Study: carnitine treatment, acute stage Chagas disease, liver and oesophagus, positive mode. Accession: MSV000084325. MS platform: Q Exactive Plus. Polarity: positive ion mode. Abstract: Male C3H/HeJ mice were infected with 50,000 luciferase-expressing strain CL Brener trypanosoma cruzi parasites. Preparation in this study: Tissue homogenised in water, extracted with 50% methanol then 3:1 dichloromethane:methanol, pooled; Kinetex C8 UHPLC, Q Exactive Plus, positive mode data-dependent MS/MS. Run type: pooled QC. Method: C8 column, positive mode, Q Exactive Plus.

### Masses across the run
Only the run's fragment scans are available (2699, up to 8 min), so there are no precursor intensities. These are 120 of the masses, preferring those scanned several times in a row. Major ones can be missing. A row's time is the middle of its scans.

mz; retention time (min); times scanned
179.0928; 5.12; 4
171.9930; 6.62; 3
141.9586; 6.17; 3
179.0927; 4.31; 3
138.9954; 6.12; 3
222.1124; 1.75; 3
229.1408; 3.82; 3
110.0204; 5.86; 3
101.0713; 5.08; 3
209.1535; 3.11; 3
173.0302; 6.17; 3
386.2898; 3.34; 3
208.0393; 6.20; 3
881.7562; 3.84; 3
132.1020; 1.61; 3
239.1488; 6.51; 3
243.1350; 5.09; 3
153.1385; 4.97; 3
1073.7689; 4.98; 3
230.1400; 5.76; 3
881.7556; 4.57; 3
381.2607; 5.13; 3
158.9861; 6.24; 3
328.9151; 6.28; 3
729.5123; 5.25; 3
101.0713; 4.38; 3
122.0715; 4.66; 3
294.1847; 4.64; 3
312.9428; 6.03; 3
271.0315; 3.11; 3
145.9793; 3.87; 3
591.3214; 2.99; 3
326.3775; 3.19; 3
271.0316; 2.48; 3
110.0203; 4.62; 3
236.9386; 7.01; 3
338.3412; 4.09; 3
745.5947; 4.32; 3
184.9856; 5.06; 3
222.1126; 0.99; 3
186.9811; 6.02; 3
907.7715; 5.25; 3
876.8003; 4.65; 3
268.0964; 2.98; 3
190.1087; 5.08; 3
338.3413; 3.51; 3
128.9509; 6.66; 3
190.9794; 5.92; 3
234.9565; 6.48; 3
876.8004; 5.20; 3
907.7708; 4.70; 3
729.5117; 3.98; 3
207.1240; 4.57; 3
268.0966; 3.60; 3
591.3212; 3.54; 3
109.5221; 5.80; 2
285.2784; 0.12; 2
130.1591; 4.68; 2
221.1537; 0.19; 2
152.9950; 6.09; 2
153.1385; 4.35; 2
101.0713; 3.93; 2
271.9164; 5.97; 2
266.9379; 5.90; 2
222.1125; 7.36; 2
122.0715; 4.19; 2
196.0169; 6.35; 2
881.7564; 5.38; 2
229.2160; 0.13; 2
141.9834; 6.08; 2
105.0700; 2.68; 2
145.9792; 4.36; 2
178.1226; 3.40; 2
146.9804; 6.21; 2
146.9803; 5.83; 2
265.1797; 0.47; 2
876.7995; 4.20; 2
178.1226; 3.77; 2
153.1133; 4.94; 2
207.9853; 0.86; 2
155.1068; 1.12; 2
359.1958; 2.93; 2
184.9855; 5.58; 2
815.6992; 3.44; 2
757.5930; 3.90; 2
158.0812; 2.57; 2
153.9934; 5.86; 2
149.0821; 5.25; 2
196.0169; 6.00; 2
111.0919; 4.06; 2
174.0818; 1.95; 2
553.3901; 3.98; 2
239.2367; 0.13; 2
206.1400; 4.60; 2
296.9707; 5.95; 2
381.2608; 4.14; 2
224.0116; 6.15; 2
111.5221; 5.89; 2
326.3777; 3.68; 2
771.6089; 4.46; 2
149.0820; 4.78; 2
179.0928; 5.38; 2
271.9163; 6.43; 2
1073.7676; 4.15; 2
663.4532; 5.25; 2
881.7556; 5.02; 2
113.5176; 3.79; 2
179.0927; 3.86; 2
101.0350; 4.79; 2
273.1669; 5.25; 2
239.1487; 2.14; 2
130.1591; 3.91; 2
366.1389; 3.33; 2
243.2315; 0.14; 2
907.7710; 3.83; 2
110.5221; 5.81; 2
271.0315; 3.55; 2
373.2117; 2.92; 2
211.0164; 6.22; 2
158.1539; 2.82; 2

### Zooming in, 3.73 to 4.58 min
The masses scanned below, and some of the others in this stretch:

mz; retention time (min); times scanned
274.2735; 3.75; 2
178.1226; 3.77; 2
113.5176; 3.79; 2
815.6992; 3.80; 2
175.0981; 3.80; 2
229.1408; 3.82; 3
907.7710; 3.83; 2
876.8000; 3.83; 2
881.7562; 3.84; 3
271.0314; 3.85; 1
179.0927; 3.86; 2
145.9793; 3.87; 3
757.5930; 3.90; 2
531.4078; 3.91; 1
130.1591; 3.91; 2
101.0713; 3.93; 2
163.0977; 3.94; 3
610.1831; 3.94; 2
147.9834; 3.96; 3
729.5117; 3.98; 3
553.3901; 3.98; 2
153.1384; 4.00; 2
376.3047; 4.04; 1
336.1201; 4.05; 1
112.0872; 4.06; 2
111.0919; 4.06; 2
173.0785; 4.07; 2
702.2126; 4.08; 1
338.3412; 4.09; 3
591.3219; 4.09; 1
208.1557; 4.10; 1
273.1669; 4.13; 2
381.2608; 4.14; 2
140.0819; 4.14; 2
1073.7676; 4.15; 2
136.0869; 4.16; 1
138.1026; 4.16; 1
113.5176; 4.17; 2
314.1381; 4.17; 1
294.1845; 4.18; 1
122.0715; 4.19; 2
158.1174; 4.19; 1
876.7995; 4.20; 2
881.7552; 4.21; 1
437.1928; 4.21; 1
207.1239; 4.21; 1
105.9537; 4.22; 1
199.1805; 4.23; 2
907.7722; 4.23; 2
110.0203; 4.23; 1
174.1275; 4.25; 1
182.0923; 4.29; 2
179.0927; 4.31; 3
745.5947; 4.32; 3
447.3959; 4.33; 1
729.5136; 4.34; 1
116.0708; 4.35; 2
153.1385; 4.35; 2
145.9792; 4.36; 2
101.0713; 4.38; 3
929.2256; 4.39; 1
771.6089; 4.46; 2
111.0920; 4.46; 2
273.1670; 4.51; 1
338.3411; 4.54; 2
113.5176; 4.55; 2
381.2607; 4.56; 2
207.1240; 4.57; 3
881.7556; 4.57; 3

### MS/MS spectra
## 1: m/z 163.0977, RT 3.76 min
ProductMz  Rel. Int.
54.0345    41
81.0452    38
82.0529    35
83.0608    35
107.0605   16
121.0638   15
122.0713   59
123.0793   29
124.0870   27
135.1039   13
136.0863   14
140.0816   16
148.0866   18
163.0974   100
The ion is C8H11N4+.
Peaks: 54.0345 = C3H4N+; 81.0452 = C4H5N2+; 83.0608 = C4H7N2+; 107.0605 = C6H7N2+; 121.0638 = C6H7N3+•; 122.0713 = C6H8N3+; 123.0793 = C6H9N3+•; 124.0870 = C6H10N3+; 136.0863 = C7H10N3+; 163.0974 = C8H11N4+ precursor

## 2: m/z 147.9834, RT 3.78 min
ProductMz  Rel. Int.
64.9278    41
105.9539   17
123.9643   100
Likely inorganic or metal-containing ion.

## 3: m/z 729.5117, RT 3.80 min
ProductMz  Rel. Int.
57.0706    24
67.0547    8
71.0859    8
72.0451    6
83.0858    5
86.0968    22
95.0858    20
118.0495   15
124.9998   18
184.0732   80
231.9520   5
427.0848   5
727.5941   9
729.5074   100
By mass alone: 118.0495 C4H8NO3+, 95.0858 C7H11+, 86.0968 C5H12N+, 83.0858 C6H11+, 72.0451 C3H6NO+, 71.0859 C5H11+, 67.0547 C5H7+, 57.0706 C4H9+.

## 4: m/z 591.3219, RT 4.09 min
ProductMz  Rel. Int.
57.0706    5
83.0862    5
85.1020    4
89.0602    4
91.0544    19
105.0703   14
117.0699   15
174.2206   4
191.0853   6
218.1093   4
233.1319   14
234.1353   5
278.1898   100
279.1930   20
Best ion formula, uncertain: C38H43N2O4+.
Peaks: 57.0706 = C4H9+; 83.0862 = C6H11+; 91.0544 = C7H7+; 105.0703 = C8H9+; 117.0699 = C9H9+; 191.0853 = C15H11+; 233.1319 = C18H17+; 278.1898 = C20H24N+

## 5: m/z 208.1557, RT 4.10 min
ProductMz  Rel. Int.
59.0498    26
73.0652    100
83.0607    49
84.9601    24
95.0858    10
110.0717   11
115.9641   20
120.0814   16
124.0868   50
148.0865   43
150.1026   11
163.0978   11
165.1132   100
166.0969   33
Best ion formula, uncertain: C10H18N5+. Another ion of the same compound would help confirm this.
Peaks: 83.0607 = C4H7N2+; 95.0858 = C7H11+; 110.0717 = C5H8N3+; 120.0814 = C8H10N+; 124.0868 = C6H10N3+; 148.0865 = C8H10N3+; 150.1026 = C8H12N3+; 163.0978 = C8H11N4+; 165.1132 = C8H13N4+

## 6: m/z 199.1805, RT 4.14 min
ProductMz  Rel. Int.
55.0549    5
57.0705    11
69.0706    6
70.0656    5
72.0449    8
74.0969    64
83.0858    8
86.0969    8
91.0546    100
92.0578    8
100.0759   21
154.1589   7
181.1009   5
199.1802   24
Best ion formula, uncertain: C11H23N2O+. This spectrum alone may not be enough to confirm it.
Ranked candidates for C11H22N2O [M+H]+: 3-cyclohexyl-1,1-diethylurea, CCN(CC)C(=O)NC1CCCCC1: 30%; 3-(cyclopentylmethyl)-1,1-diethylurea, CCN(CC)C(=O)NCC1CCCC1: 4%; something else: 66%
Peaks: 55.0549 = C4H7+; 57.0705 = C4H9+; 69.0706 = C5H9+; 70.0656 = C4H8N+; 72.0449 = C3H6NO+; 74.0969 = C4H12N+; 83.0858 = C6H11+; 86.0969 = C5H12N+; 91.0546 = C7H7+; 100.0759 = C5H10NO+; 154.1589 = C10H20N+; 199.1802 = C11H23N2O+ precursor

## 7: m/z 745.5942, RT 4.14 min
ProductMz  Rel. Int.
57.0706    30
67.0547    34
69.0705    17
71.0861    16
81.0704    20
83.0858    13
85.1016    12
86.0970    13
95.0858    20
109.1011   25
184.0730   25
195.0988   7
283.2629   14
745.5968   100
By mass alone: 109.1011 C8H13+, 95.0858 C7H11+, 86.0970 C5H12N+, 85.1016 C6H13+, 83.0858 C6H11+, 81.0704 C6H9+, 71.0861 C5H11+, 69.0705 C5H9+, 67.0547 C5H7+.

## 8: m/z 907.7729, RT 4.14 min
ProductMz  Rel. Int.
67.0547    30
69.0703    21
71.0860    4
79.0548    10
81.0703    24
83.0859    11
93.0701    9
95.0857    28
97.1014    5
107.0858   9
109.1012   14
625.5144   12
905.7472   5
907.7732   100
Best ion formula, uncertain: C57H104NaO6+.
Peaks: 67.0547 = C5H7+; 69.0703 = C5H9+; 71.0860 = C5H11+; 79.0548 = C6H7+; 81.0703 = C6H9+; 83.0859 = C6H11+; 93.0701 = C7H9+; 95.0857 = C7H11+; 97.1014 = C7H13+; 107.0858 = C8H11+; 109.1012 = C8H13+; 625.5144 = C39H70NaO4+; 907.7732 = C57H104NaO6+ precursor

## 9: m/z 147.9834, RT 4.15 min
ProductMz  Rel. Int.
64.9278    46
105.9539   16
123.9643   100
Likely inorganic or metal-containing ion.

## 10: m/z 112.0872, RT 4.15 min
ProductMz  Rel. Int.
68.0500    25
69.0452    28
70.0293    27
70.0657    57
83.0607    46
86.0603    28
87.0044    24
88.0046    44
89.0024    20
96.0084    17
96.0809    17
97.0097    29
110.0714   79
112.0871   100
Ion C5H10N3+, likely [M+H]+ of C5H9N3; structure open.

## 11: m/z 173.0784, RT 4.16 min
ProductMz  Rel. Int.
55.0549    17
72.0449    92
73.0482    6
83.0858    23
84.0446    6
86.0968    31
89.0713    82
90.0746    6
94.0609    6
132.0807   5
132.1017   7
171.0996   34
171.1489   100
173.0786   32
Unassigned.

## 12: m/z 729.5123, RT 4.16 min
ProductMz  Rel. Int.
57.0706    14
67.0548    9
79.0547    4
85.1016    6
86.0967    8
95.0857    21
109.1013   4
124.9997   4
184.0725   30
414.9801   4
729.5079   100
By mass alone: 109.1013 C8H13+, 95.0857 C7H11+, 86.0967 C5H12N+, 85.1016 C6H13+, 79.0547 C6H7+, 67.0548 C5H7+.

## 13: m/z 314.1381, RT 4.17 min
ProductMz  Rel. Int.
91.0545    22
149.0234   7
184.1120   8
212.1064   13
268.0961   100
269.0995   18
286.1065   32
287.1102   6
[M+H]+ of C18H19NO4; best candidate, uncertain: Coumarin 314, CCOC(=O)c1cc2cc3c4c(c2oc1=O)CCCN4CCC3. Likely class: Coumarins and derivatives.
Ranked candidates for C18H19NO4 [M+H]+: Coumarin 314, CCOC(=O)c1cc2cc3c4c(c2oc1=O)CCCN4CCC3: 62%; something else: 38%
Peaks: 91.0545 = C7H7+; 149.0234 = C8H5O3+; 184.1120 = C13H14N+; 212.1064 = C14H14NO+; 268.0961 = C16H14NO3+; 286.1065 = C16H16NO4+

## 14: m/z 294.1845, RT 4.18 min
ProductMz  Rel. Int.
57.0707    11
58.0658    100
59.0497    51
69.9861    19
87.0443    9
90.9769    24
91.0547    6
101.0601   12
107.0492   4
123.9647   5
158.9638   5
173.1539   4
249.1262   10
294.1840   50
Best ion formula, uncertain: C20H24NO+.
Peaks: 57.0707 = C4H9+; 58.0658 = C3H8N+; 59.0497 = C3H7O+; 91.0547 = C7H7+; 107.0492 = C7H7O+; 294.1840 = C20H24NO+ precursor

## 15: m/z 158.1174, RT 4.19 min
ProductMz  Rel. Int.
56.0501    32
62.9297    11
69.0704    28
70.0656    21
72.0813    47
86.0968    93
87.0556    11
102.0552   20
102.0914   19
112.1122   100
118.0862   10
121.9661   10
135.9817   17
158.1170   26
Ion C8H16NO2+, likely [M+H]+ of C8H15NO2; structure open.
Ranked candidates for C8H15NO2 [M+H]+: 2-(ethenylamino)-4-methylpentanoic acid, C=CNC(CC(C)C)C(=O)O: 12%; 2-methyl-4-(2-methylpropyl)-1,3-oxazolidin-5-one, CC(C)CC1NC(C)OC1=O: 4%; something else: 84%
Peaks: 56.0501 = C3H6N+; 69.0704 = C5H9+; 70.0656 = C4H8N+; 72.0813 = C4H10N+; 86.0968 = C5H12N+; 102.0552 = C4H8NO2+; 102.0914 = C5H12NO+; 112.1122 = C7H14N+; 118.0862 = C5H12NO2+; 158.1170 = C8H16NO2+ precursor

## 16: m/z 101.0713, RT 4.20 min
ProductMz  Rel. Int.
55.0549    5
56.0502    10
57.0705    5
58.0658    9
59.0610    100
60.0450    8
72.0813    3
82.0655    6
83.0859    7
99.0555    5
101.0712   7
Ion C4H9N2O+, likely [M+H]+ of C4H8N2O; structure open.
Peaks: 56.0502 = C3H6N+; 58.0658 = C3H8N+; 59.0610 = C2H7N2+; 60.0450 = C2H6NO+; 101.0712 = C4H9N2O+ precursor

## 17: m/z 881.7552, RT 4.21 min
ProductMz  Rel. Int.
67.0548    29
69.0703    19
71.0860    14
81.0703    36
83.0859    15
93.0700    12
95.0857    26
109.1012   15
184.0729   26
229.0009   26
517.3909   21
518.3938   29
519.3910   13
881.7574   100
By mass alone: 109.1012 C8H13+, 95.0857 C7H11+, 93.0700 C7H9+, 83.0859 C6H11+, 81.0703 C6H9+, 71.0860 C5H11+, 69.0703 C5H9+, 67.0548 C5H7+.

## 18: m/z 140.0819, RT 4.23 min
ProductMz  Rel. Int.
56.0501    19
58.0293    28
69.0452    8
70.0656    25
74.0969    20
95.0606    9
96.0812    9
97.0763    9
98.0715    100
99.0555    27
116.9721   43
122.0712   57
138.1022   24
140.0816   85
Ion C6H10N3O+, likely [M+H]+ of C6H9N3O; structure open.
Peaks: 56.0501 = C3H6N+; 58.0293 = C2H4NO+; 69.0452 = C3H5N2+; 70.0656 = C4H8N+; 95.0606 = C5H7N2+; 97.0763 = C5H9N2+; 98.0715 = C4H8N3+; 99.0555 = C4H7N2O+; 122.0712 = C6H8N3+; 140.0816 = C6H10N3O+ precursor

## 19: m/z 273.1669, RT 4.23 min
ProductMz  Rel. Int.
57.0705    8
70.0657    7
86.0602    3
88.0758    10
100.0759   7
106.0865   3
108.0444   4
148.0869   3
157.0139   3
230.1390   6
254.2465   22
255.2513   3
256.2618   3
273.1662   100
By mass alone: 148.0869 C8H10N3+, 108.0444 C6H6NO+, 106.0865 C4H12NO2+, 100.0759 C5H10NO+, 88.0758 C4H10NO+, 86.0602 C4H8NO+, 70.0657 C4H8N+, 57.0705 C4H9+. Often a marker: 70.0657 (proline immonium); isomers are possible.

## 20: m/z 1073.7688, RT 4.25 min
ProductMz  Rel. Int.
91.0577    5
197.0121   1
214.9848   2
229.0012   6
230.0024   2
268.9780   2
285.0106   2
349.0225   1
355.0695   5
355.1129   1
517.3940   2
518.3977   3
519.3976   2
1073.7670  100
Likely siloxane background ion. A better scan would help confirm this.

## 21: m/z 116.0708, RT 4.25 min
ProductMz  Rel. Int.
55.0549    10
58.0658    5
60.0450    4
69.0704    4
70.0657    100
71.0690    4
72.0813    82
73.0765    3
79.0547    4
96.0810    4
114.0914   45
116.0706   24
[M+H]+ of C5H9NO2; best candidate, uncertain: Proline, O=C(O)C1CCCN1. Likely class: Carboxylic acids and derivatives.
Ranked candidates for C5H9NO2 [M+H]+: Proline, O=C(O)C1CCCN1: 66%; 2-imino-3-methylbutanoic acid, CC(C)C(=N)C(=O)O: 4%; 2-(prop-1-enylamino)acetic acid, CC=CNCC(=O)O: 3%; something else: 27%
Peaks: 55.0549 = C4H7+; 58.0658 = C3H8N+; 70.0657 = C4H8N+; 72.0813 = C4H10N+; 116.0706 = C5H10NO2+ precursor

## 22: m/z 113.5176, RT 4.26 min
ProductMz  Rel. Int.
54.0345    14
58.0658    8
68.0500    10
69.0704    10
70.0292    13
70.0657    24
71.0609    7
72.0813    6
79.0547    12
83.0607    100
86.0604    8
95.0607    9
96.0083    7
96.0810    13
No annotation.

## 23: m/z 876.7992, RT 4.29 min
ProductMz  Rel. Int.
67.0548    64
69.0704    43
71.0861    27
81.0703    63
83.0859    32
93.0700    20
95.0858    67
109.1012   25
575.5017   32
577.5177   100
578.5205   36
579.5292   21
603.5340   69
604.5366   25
[M+NH4]+ of TG 52:2, C55H102O6 (rule-based lipid annotation).
Peaks: 67.0548 = C5H7+; 69.0704 = C5H9+; 71.0861 = C5H11+; 81.0703 = C6H9+; 83.0859 = C6H11+; 93.0700 = C7H9+; 95.0858 = C7H11+; 109.1012 = C8H13+; 575.5017 = C37H67O4+; 577.5177 = C37H69O4+; 603.5340 = C39H71O4+

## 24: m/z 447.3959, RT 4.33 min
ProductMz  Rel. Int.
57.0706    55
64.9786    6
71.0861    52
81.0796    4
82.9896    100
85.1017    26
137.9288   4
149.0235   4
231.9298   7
Ion C26H56O3P+, likely [M+H]+ of C26H55O3P; structure open.
Peaks: 57.0706 = C4H9+; 71.0861 = C5H11+; 82.9896 = H4O3P+; 85.1017 = C6H13+

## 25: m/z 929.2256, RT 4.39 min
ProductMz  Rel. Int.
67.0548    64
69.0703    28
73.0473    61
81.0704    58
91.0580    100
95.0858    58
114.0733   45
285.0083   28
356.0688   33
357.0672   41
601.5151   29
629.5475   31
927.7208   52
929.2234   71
By mass alone: 95.0858 C7H11+, 81.0704 C6H9+, 69.0703 C5H9+, 67.0548 C5H7+.

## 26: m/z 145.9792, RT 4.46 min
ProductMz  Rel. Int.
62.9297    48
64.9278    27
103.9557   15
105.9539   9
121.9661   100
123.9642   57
Likely inorganic or metal-containing ion.

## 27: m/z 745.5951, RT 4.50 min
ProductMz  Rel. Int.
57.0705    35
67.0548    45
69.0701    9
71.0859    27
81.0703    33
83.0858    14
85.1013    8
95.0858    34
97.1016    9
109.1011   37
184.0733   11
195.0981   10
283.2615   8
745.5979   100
By mass alone: 109.1011 C8H13+, 97.1016 C7H13+, 95.0858 C7H11+, 85.1013 C6H13+, 83.0858 C6H11+, 81.0703 C6H9+, 71.0859 C5H11+, 69.0701 C5H9+, 67.0548 C5H7+, 57.0705 C4H9+.

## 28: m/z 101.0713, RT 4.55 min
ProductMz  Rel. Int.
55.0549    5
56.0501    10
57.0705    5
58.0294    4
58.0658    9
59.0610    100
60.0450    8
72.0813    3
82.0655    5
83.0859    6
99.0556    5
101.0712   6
Ion C4H9N2O+, likely [M+H]+ of C4H8N2O; structure open.
Peaks: 56.0501 = C3H6N+; 58.0294 = C2H4NO+; 58.0658 = C3H8N+; 59.0610 = C2H7N2+; 60.0450 = C2H6NO+; 101.0712 = C4H9N2O+ precursor

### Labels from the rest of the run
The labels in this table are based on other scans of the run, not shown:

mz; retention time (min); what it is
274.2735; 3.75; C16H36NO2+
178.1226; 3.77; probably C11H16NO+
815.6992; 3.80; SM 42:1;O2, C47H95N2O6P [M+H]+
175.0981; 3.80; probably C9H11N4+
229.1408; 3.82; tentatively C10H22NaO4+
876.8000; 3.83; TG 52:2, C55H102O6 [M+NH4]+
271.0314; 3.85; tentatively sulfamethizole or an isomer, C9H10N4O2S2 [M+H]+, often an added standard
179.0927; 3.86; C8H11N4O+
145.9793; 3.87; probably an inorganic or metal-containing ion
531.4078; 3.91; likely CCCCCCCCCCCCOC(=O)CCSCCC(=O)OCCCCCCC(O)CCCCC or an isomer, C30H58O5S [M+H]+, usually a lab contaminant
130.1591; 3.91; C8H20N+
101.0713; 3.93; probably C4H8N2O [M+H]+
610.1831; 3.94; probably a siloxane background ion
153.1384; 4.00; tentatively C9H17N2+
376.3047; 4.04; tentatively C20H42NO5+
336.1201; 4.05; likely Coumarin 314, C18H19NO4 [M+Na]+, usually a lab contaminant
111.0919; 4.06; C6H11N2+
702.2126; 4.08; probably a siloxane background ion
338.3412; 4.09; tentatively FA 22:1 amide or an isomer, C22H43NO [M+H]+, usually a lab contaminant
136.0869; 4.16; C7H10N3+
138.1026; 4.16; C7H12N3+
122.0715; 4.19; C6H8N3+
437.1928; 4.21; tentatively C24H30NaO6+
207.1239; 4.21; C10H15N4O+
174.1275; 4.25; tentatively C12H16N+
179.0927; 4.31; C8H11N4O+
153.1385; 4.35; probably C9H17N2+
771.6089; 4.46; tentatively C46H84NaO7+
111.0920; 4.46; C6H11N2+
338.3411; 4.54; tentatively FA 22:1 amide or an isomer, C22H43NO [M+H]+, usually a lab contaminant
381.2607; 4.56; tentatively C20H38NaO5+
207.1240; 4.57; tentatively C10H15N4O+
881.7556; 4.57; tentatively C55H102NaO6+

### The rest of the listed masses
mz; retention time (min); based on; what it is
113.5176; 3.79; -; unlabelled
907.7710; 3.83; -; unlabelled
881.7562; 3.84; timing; probably [M+Na]+ of the molecule that gives 876.8000 (TG 52:2)
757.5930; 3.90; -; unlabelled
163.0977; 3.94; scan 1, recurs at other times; C8H11N4+ (perhaps background, or a peak's tail)
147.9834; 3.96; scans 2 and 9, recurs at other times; probably an inorganic or metal-containing ion (perhaps background, or a peak's tail)
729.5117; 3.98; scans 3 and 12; unlabelled
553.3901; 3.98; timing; probably [M+Na]+ of the molecule that gives 531.4078 (likely CCCCCCCCCCCCOC(=O)CCSCCC(=O)OCCCCCCC(O)CCCCC or an isomer), usually a lab contaminant
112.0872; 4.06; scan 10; probably C5H9N3 [M+H]+
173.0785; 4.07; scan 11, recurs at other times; unlabelled (perhaps background, or a peak's tail)
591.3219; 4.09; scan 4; tentatively C38H43N2O4+
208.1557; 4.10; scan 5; tentatively C10H18N5+
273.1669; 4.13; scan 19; unlabelled
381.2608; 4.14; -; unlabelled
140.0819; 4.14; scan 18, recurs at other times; probably C6H9N3O [M+H]+ (perhaps background, or a peak's tail)
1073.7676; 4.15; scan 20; probably a siloxane background ion
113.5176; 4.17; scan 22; unlabelled
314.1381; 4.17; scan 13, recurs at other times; tentatively Coumarin 314, C18H19NO4 [M+H]+, usually a lab contaminant (perhaps background, or a peak's tail)
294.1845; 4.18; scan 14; tentatively C20H24NO+
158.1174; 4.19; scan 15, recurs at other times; probably C8H15NO2 [M+H]+ (perhaps background, or a peak's tail)
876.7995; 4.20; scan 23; TG 52:2, C55H102O6 [M+NH4]+
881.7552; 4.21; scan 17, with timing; probably [M+Na]+ of the molecule that gives 876.7995 (TG 52:2)
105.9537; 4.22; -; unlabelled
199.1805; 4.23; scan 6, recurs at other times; tentatively C11H23N2O+ (perhaps background, or a peak's tail)
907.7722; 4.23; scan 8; tentatively C57H104NaO6+
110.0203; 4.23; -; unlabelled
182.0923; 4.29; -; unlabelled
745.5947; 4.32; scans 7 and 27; unlabelled
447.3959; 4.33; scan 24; probably C26H55O3P [M+H]+
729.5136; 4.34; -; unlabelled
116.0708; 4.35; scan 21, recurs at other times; tentatively Proline, C5H9NO2 [M+H]+ (perhaps background, or a peak's tail)
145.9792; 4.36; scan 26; probably an inorganic or metal-containing ion
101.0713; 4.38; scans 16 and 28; probably C4H8N2O [M+H]+
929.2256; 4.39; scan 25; unlabelled
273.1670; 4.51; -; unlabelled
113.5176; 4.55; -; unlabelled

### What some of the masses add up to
- At 3.83 min, 2 masses probably come from one molecule, TG 52:2 (C55H102O6): 876.8000 [M+NH4]+ and 881.7562 [M+Na]+.
- At 3.91 min, 2 masses probably come from one molecule, likely CCCCCCCCCCCCOC(=O)CCSCCC(=O)OCCCCCCC(O)CCCCC or an isomer (C30H58O5S), usually a lab contaminant: 531.4078 [M+H]+ and 553.3901 [M+Na]+.
- At 4.20 min, 2 masses probably come from one molecule, TG 52:2 (C55H102O6): 876.7995 [M+NH4]+ and 881.7552 [M+Na]+.